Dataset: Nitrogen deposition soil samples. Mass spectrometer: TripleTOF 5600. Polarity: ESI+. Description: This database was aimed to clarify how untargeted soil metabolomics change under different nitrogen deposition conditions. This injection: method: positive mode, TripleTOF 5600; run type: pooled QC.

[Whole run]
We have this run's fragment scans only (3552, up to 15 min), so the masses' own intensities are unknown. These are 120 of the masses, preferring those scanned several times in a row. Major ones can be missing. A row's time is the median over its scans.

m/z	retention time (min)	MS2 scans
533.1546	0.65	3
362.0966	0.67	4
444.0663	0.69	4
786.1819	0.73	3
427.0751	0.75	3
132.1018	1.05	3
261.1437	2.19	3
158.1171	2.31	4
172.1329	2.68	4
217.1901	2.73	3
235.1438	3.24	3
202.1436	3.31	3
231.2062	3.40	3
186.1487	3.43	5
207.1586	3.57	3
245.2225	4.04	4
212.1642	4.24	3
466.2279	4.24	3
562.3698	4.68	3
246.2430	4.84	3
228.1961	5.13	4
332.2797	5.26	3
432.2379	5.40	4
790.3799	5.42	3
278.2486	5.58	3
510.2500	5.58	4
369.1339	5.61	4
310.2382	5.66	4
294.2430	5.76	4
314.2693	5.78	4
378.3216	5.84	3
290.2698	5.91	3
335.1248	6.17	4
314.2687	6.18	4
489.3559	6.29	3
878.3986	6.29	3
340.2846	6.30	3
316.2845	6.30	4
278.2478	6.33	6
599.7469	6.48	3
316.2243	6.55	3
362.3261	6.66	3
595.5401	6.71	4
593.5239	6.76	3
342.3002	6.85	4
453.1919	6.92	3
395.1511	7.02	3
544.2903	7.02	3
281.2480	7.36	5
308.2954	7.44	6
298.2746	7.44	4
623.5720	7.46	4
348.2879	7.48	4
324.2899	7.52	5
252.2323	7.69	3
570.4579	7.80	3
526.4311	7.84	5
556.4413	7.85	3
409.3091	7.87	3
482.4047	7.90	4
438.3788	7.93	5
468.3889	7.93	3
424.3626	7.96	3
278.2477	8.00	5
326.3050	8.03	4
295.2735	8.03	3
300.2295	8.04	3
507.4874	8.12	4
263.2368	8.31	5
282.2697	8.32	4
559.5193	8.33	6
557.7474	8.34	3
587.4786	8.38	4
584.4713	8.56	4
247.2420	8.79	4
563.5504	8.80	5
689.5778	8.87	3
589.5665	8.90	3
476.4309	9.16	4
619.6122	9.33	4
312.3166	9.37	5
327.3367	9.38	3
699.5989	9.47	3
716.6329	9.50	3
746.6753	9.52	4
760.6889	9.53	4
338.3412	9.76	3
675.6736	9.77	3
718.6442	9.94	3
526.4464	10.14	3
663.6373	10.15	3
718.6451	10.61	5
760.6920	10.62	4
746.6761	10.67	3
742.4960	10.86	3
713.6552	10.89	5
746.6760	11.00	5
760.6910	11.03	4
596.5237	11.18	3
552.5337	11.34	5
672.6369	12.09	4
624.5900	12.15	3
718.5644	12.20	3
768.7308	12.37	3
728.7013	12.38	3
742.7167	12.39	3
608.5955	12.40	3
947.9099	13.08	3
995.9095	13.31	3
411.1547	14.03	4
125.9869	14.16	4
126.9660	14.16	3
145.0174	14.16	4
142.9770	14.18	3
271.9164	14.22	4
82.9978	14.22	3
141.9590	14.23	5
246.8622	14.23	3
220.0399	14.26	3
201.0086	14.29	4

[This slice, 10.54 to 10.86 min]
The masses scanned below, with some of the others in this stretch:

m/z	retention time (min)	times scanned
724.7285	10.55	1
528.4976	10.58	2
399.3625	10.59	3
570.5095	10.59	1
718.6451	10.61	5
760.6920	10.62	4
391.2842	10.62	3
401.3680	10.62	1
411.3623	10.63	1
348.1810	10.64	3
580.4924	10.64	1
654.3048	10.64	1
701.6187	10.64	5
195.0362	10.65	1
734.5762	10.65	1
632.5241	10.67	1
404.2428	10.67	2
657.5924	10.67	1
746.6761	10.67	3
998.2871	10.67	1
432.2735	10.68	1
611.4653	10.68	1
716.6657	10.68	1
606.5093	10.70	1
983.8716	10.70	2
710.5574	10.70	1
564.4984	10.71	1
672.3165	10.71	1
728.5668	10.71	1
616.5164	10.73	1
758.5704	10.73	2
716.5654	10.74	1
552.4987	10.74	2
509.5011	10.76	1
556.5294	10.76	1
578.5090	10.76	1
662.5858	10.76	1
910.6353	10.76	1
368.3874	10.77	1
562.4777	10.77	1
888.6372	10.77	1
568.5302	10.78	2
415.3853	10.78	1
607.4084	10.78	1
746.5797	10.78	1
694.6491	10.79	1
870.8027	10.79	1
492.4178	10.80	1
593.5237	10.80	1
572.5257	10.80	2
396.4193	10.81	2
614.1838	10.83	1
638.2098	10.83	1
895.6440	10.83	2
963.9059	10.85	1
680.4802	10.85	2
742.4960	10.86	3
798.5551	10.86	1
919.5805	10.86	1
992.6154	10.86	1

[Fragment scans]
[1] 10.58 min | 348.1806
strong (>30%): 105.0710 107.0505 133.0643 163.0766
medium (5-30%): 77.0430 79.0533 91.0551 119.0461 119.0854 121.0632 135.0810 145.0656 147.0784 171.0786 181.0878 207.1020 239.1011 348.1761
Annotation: C19H26NO5+; most likely C19H22O5 as [M+NH4]+. No structure assigned.
Peaks: 79.0533 C6H7+ | 91.0551 C7H7+ | 105.0710 C8H9+ | 107.0505 C7H7O+ | 119.0854 C9H11+ | 133.0643 C9H9O+ | 135.0810 C9H11O+ | 145.0656 C10H9O+ | 163.0766 C10H11O2+ | 181.0878 C10H13O3+ | 207.1020 C12H15O3+
Possible structures for C19H22O5 [M+NH4]+ (probability): OCC(O)COc1ccc(Cc2ccc(OCC3CO3)cc2)cc1 0.14 | OCC(O)COc1ccccc1Cc1ccccc1OCC1CO1 0.06 | OCC(O)COc1ccccc1Cc1ccc(OCC2CO2)cc1 0.05 | not listed 0.75

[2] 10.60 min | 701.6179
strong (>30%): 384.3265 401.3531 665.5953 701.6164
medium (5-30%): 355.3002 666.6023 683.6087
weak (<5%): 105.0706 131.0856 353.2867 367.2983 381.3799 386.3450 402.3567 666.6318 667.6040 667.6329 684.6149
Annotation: [M+H]+ of C44H80N2O4; a weak lead is CCCCCCC(O)CCCCCCCCCCC(=O)NCc1cccc(CNC(=O)CCCCCCCCCCC(O)CCCCCC)c1 or something close to it. Likely class: Fatty Acyls.
Peaks: 355.3002 C25H39O+ | 384.3265 C26H42NO+ | 401.3531 C26H45N2O+ | 665.5953 C44H77N2O2+ | 683.6087 C44H79N2O3+ | 701.6164 precursor

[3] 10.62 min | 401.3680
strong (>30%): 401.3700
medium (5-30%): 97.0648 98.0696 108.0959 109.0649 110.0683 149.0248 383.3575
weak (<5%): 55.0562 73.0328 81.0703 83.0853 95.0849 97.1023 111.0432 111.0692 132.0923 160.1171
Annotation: Ion formula probably C28H47O+. The selected precursor is its M+2 isotope peak.

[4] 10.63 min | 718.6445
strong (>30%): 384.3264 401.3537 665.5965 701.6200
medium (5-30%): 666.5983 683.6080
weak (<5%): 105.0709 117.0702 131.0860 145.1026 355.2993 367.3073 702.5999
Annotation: C44H84N3O4+; most likely C44H80N2O4 as [M+NH4]+. No structure assigned.
Peaks: 384.3264 C26H42NO+ | 401.3537 C26H45N2O+ | 665.5965 C44H77N2O2+ | 683.6080 C44H79N2O3+ | 701.6200 C44H81N2O4+

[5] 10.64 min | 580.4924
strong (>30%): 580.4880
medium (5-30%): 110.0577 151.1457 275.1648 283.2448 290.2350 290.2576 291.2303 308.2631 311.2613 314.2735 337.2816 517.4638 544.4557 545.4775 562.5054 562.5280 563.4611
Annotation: Ion formula probably C35H66NO5+.

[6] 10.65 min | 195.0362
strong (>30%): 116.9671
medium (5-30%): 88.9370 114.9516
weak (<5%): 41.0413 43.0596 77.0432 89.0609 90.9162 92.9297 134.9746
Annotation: Reads as inorganic or metal-containing ion.

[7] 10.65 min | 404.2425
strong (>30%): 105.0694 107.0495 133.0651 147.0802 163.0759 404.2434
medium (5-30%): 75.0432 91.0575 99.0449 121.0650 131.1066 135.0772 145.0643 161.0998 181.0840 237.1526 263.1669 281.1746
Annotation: C23H34NO5+; most likely C23H33NO5 as [M+H]+. No structure assigned.
Peaks: 75.0432 C3H7O2+ | 99.0449 C5H7O2+ | 105.0694 C8H9+ | 107.0495 C7H7O+ | 121.0650 C8H9O+ | 131.1066 C7H15O2+ | 133.0651 C9H9O+ | 145.0643 C10H9O+ | 147.0802 C10H11O+ | 163.0759 C10H11O2+ | 263.1669 C16H23O3+ | 281.1746 C16H25O4+ | 404.2434 precursor

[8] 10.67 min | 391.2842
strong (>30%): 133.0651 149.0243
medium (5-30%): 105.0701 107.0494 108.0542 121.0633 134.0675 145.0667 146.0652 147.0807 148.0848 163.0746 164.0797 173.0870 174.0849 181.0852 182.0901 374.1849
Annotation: Ion formula probably C24H39O4+. Likely class: Benzene and substituted derivatives.
Peaks: 105.0701 C8H9+ | 107.0494 C7H7O+ | 133.0651 C9H9O+ | 147.0807 C10H11O+ | 149.0243 C8H5O3+ | 163.0746 C10H11O2+ | 181.0852 C10H13O3+
Possible structures for C24H38O4 [M+H]+ (probability): bis(4-ethylhexyl) benzene-1,2-dicarboxylate, CCC(CC)CCCOC(=O)c1ccccc1C(=O)OCCCC(CC)CC 0.04 | Di-n-2-propylpentylphthalate, CCCC(CCC)COC(=O)c1ccccc1C(=O)OCC(CCC)CCC 0.04 | Dioctyl Phthalate, CCCCCCCCOC(=O)c1ccccc1C(=O)OCCCCCCCC 0.04 | not listed 0.88

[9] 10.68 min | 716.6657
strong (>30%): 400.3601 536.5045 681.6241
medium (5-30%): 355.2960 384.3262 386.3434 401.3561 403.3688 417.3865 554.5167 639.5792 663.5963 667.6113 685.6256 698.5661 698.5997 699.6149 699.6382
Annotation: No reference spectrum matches. Tentative formulas, best first: C45H86N3O3+ 0.59. If right, neutral C45H85N3O3, [M+H]+. Under C45H86N3O3+: assigned product ions: 699.6382 C45H83N2O3+, 685.6256 C44H81N2O3+, 681.6241 C45H81N2O2+, 667.6113 C44H79N2O2+, 639.5792 C42H75N2O2+, 536.5045 C34H66NO3+, 417.3865 C27H49N2O+, 403.3688 C26H47N2O+, 401.3561 C26H45N2O+, 400.3601 C27H46NO+, 386.3434 C26H44NO+, 384.3262 C26H42NO+, 355.2960 C20H39N2O3+. Precursor loses NH3 to 699.6382.

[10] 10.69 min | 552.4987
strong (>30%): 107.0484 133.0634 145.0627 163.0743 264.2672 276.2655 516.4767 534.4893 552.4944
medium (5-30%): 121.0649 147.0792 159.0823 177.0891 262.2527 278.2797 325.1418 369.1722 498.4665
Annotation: Ion formula probably C34H66NO4+.
Peaks: 107.0484 C7H7O+ | 121.0649 C8H9O+ | 133.0634 C9H9O+ | 147.0792 C10H11O+ | 163.0743 C10H11O2+ | 262.2527 C18H32N+ | 264.2672 C18H34N+ | 498.4665 C34H60NO+ | 516.4767 C34H62NO2+ | 534.4893 C34H64NO3+ | 552.4944 precursor

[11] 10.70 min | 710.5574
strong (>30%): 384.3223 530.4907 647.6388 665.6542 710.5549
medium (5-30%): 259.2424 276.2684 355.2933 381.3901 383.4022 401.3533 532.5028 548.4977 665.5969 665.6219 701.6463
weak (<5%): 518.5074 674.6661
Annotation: Ion formula C41H76NO8+; adduct and structure open.

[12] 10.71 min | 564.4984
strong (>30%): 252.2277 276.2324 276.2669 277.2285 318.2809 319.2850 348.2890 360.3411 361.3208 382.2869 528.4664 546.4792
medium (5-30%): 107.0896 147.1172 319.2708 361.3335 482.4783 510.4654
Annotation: Ion formula C35H66NO4+; adduct and structure open. This scan alone may not settle the call.
Peaks: 147.1172 C11H15+ | 276.2324 C18H30NO+ | 276.2669 C19H34N+ | 318.2809 C21H36NO+ | 319.2850 C18H39O4+ | 348.2890 C22H38NO2+ | 361.3335 C21H45O4+ | 510.4654 C35H60NO+

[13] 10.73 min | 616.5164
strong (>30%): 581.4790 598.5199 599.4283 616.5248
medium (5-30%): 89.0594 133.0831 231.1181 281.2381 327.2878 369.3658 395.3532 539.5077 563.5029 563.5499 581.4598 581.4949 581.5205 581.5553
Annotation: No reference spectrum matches. No formula scored well. Precursor loses H2O + NH3 to 581.4790. Low-mass fragments fit 89.0594 C4H9O2+. Often a marker: 89.0594 (polyethylene glycol unit); isomers are possible.

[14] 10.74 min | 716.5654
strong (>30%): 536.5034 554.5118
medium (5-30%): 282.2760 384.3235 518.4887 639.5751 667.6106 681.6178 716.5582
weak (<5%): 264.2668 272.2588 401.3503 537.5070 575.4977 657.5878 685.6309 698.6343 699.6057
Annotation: Ion formula C40H78NO9+; adduct and structure open. Likely class: Sphingolipids.
Peaks: 264.2668 C18H34N+ | 272.2588 C16H34NO2+ | 518.4887 C34H64NO2+ | 536.5034 C34H66NO3+ | 554.5118 C34H68NO4+

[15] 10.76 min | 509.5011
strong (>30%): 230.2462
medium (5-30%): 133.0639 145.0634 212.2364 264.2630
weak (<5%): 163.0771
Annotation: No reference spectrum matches. Tentative formulas, best first: C32H65N2O2+ 0.18.

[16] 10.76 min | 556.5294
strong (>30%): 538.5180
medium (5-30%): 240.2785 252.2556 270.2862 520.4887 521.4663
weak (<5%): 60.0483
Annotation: A weak lead: Cer 34:0;O3, C34H69NO4, [M+H]+.
Peaks: 538.5180 C34H68NO3+

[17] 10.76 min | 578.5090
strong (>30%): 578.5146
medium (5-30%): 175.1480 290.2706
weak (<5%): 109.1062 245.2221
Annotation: Elutes with scan 16, and together they fit one molecule, C34H69NO4, as [M+H]+ there and [M+Na]+ here. A weak lead: Cer 34:0;O3, C34H69NO4, [M+Na]+. This ion alone may not settle the call.
Peaks: 175.1480 C13H19+ | 290.2706 C16H36NO3+ | 578.5146 precursor

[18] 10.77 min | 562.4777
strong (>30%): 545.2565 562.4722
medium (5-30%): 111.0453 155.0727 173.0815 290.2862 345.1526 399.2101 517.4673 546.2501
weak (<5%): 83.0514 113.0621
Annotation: Ion formula probably C33H65NNaO4+. This ion alone may not settle the call.

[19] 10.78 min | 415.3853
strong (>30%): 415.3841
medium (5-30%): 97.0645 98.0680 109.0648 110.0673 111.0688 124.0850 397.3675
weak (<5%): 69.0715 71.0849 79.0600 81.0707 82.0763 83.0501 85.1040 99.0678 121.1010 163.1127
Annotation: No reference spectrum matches. No formula scored well. Low-mass fragments fit 81.0707 C6H9+, 71.0849 C5H11+.

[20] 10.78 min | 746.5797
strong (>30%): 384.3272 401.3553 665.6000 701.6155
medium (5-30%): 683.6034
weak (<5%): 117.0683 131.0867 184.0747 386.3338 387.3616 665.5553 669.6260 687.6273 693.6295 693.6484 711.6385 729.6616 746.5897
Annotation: Ion formula probably C41H80NO10+. This ion alone may not settle the call.

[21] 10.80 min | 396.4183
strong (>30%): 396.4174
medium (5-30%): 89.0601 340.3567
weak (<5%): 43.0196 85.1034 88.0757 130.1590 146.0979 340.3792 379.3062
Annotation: Ion formula probably C26H54NO+.
Peaks: 88.0757 C4H10NO+ | 130.1590 C8H20N+ | 340.3567 C22H46NO+ | 396.4174 precursor
Possible structures for C26H53NO [M+H]+ (probability): N,N-dibutyloctadecanamide, CCCCCCCCCCCCCCCCCC(=O)N(CCCC)CCCC 0.13 | not listed 0.87

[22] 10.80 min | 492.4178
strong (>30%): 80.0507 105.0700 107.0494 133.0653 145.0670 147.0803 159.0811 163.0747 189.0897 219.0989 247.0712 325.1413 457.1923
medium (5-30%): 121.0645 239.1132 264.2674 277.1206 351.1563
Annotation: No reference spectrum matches. No formula scored well. Low-mass fragments fit 105.0700 C8H9+, 80.0507 C5H6N+.

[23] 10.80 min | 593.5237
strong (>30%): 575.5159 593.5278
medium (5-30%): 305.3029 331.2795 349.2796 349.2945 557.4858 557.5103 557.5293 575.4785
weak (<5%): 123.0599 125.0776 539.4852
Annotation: Ion formula probably C36H69N2O4+. This ion alone may not settle the call.
Peaks: 575.5159 C36H67N2O3+ | 593.5278 precursor

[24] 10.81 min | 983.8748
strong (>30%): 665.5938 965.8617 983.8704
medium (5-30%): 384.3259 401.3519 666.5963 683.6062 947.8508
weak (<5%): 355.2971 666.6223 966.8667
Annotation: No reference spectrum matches. No formula scored well. Precursor loses H2O to 965.8617, 2 H2O to 947.8508.

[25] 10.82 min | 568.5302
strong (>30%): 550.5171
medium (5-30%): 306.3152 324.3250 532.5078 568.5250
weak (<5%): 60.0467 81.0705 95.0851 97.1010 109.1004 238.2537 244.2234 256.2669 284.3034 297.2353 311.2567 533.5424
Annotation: A weak lead: Cer 35:1;O3, C35H69NO4, [M+H]+.
Peaks: 306.3152 C21H40N+ | 324.3250 C21H42NO+ | 532.5078 C35H66NO2+ | 550.5171 C35H68NO3+ | 568.5250 precursor

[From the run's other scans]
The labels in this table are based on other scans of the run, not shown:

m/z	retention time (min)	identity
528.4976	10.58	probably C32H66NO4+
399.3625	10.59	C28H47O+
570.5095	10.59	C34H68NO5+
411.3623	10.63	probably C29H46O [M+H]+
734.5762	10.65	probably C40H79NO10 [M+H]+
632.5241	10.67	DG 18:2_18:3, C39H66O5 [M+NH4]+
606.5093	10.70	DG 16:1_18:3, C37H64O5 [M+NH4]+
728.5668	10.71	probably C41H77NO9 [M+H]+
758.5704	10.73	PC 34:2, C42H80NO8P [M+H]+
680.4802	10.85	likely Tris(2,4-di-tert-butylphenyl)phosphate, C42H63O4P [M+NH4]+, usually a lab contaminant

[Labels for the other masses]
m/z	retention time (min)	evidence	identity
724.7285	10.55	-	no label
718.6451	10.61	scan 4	probably C44H80N2O4 [M+NH4]+
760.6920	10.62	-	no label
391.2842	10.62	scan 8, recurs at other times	tentatively C24H39O4+ (perhaps background, or a peak's tail)
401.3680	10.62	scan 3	perhaps an isotope peak of C28H47O+
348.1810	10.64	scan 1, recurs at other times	probably C19H22O5 [M+NH4]+ (perhaps background, or a peak's tail)
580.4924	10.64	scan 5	tentatively C35H66NO5+
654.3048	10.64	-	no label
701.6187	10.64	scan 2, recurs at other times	tentatively CCCCCCC(O)CCCCCCCCCCC(=O)NCc1cccc(CNC(=O)CCCCCCCCCCC(O)CCCCCC)c1 or an isomer, C44H80N2O4 [M+H]+, usually a lab contaminant (perhaps background, or a peak's tail)
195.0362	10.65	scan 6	probably an inorganic or metal-containing ion
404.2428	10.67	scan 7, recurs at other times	probably C23H33NO5 [M+H]+ (perhaps background, or a peak's tail)
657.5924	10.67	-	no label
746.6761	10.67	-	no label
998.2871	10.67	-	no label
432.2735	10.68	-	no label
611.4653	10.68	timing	probably [M+Na]+ of the molecule that gives 606.5093 (DG 16:1_18:3)
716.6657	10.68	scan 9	no label
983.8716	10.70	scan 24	no label
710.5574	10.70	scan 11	probably C41H76NO8+
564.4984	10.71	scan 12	probably C35H66NO4+
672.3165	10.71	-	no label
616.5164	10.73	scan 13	no label
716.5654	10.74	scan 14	C40H78NO9+
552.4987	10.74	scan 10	tentatively C34H66NO4+
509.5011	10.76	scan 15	no label
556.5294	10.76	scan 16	tentatively Cer 34:0;O3, C34H69NO4 [M+H]+
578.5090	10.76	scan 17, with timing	probably [M+Na]+ of the molecule that gives 556.5294 (tentatively Cer 34:0;O3)
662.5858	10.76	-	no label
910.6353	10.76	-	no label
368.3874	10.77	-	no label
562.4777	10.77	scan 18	tentatively C33H65NNaO4+
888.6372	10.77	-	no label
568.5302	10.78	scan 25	tentatively Cer 35:1;O3, C35H69NO4 [M+H]+
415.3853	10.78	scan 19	no label
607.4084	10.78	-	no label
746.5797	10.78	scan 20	tentatively C41H80NO10+
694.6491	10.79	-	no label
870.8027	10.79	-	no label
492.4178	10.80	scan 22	no label
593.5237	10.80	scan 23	tentatively C36H69N2O4+
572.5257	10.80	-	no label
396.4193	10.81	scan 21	tentatively C26H54NO+
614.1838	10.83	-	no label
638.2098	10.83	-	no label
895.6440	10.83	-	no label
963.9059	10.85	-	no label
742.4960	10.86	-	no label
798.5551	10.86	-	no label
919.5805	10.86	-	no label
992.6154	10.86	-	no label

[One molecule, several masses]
- At 10.70 min, 2 masses probably come from one molecule, DG 16:1_18:3 (C37H64O5): 606.5093 [M+NH4]+ and 611.4653 [M+Na]+.
- At 10.76 min, 2 masses probably come from one molecule, tentatively Cer 34:0;O3 (C34H69NO4): 556.5294 [M+H]+ and 578.5090 [M+Na]+.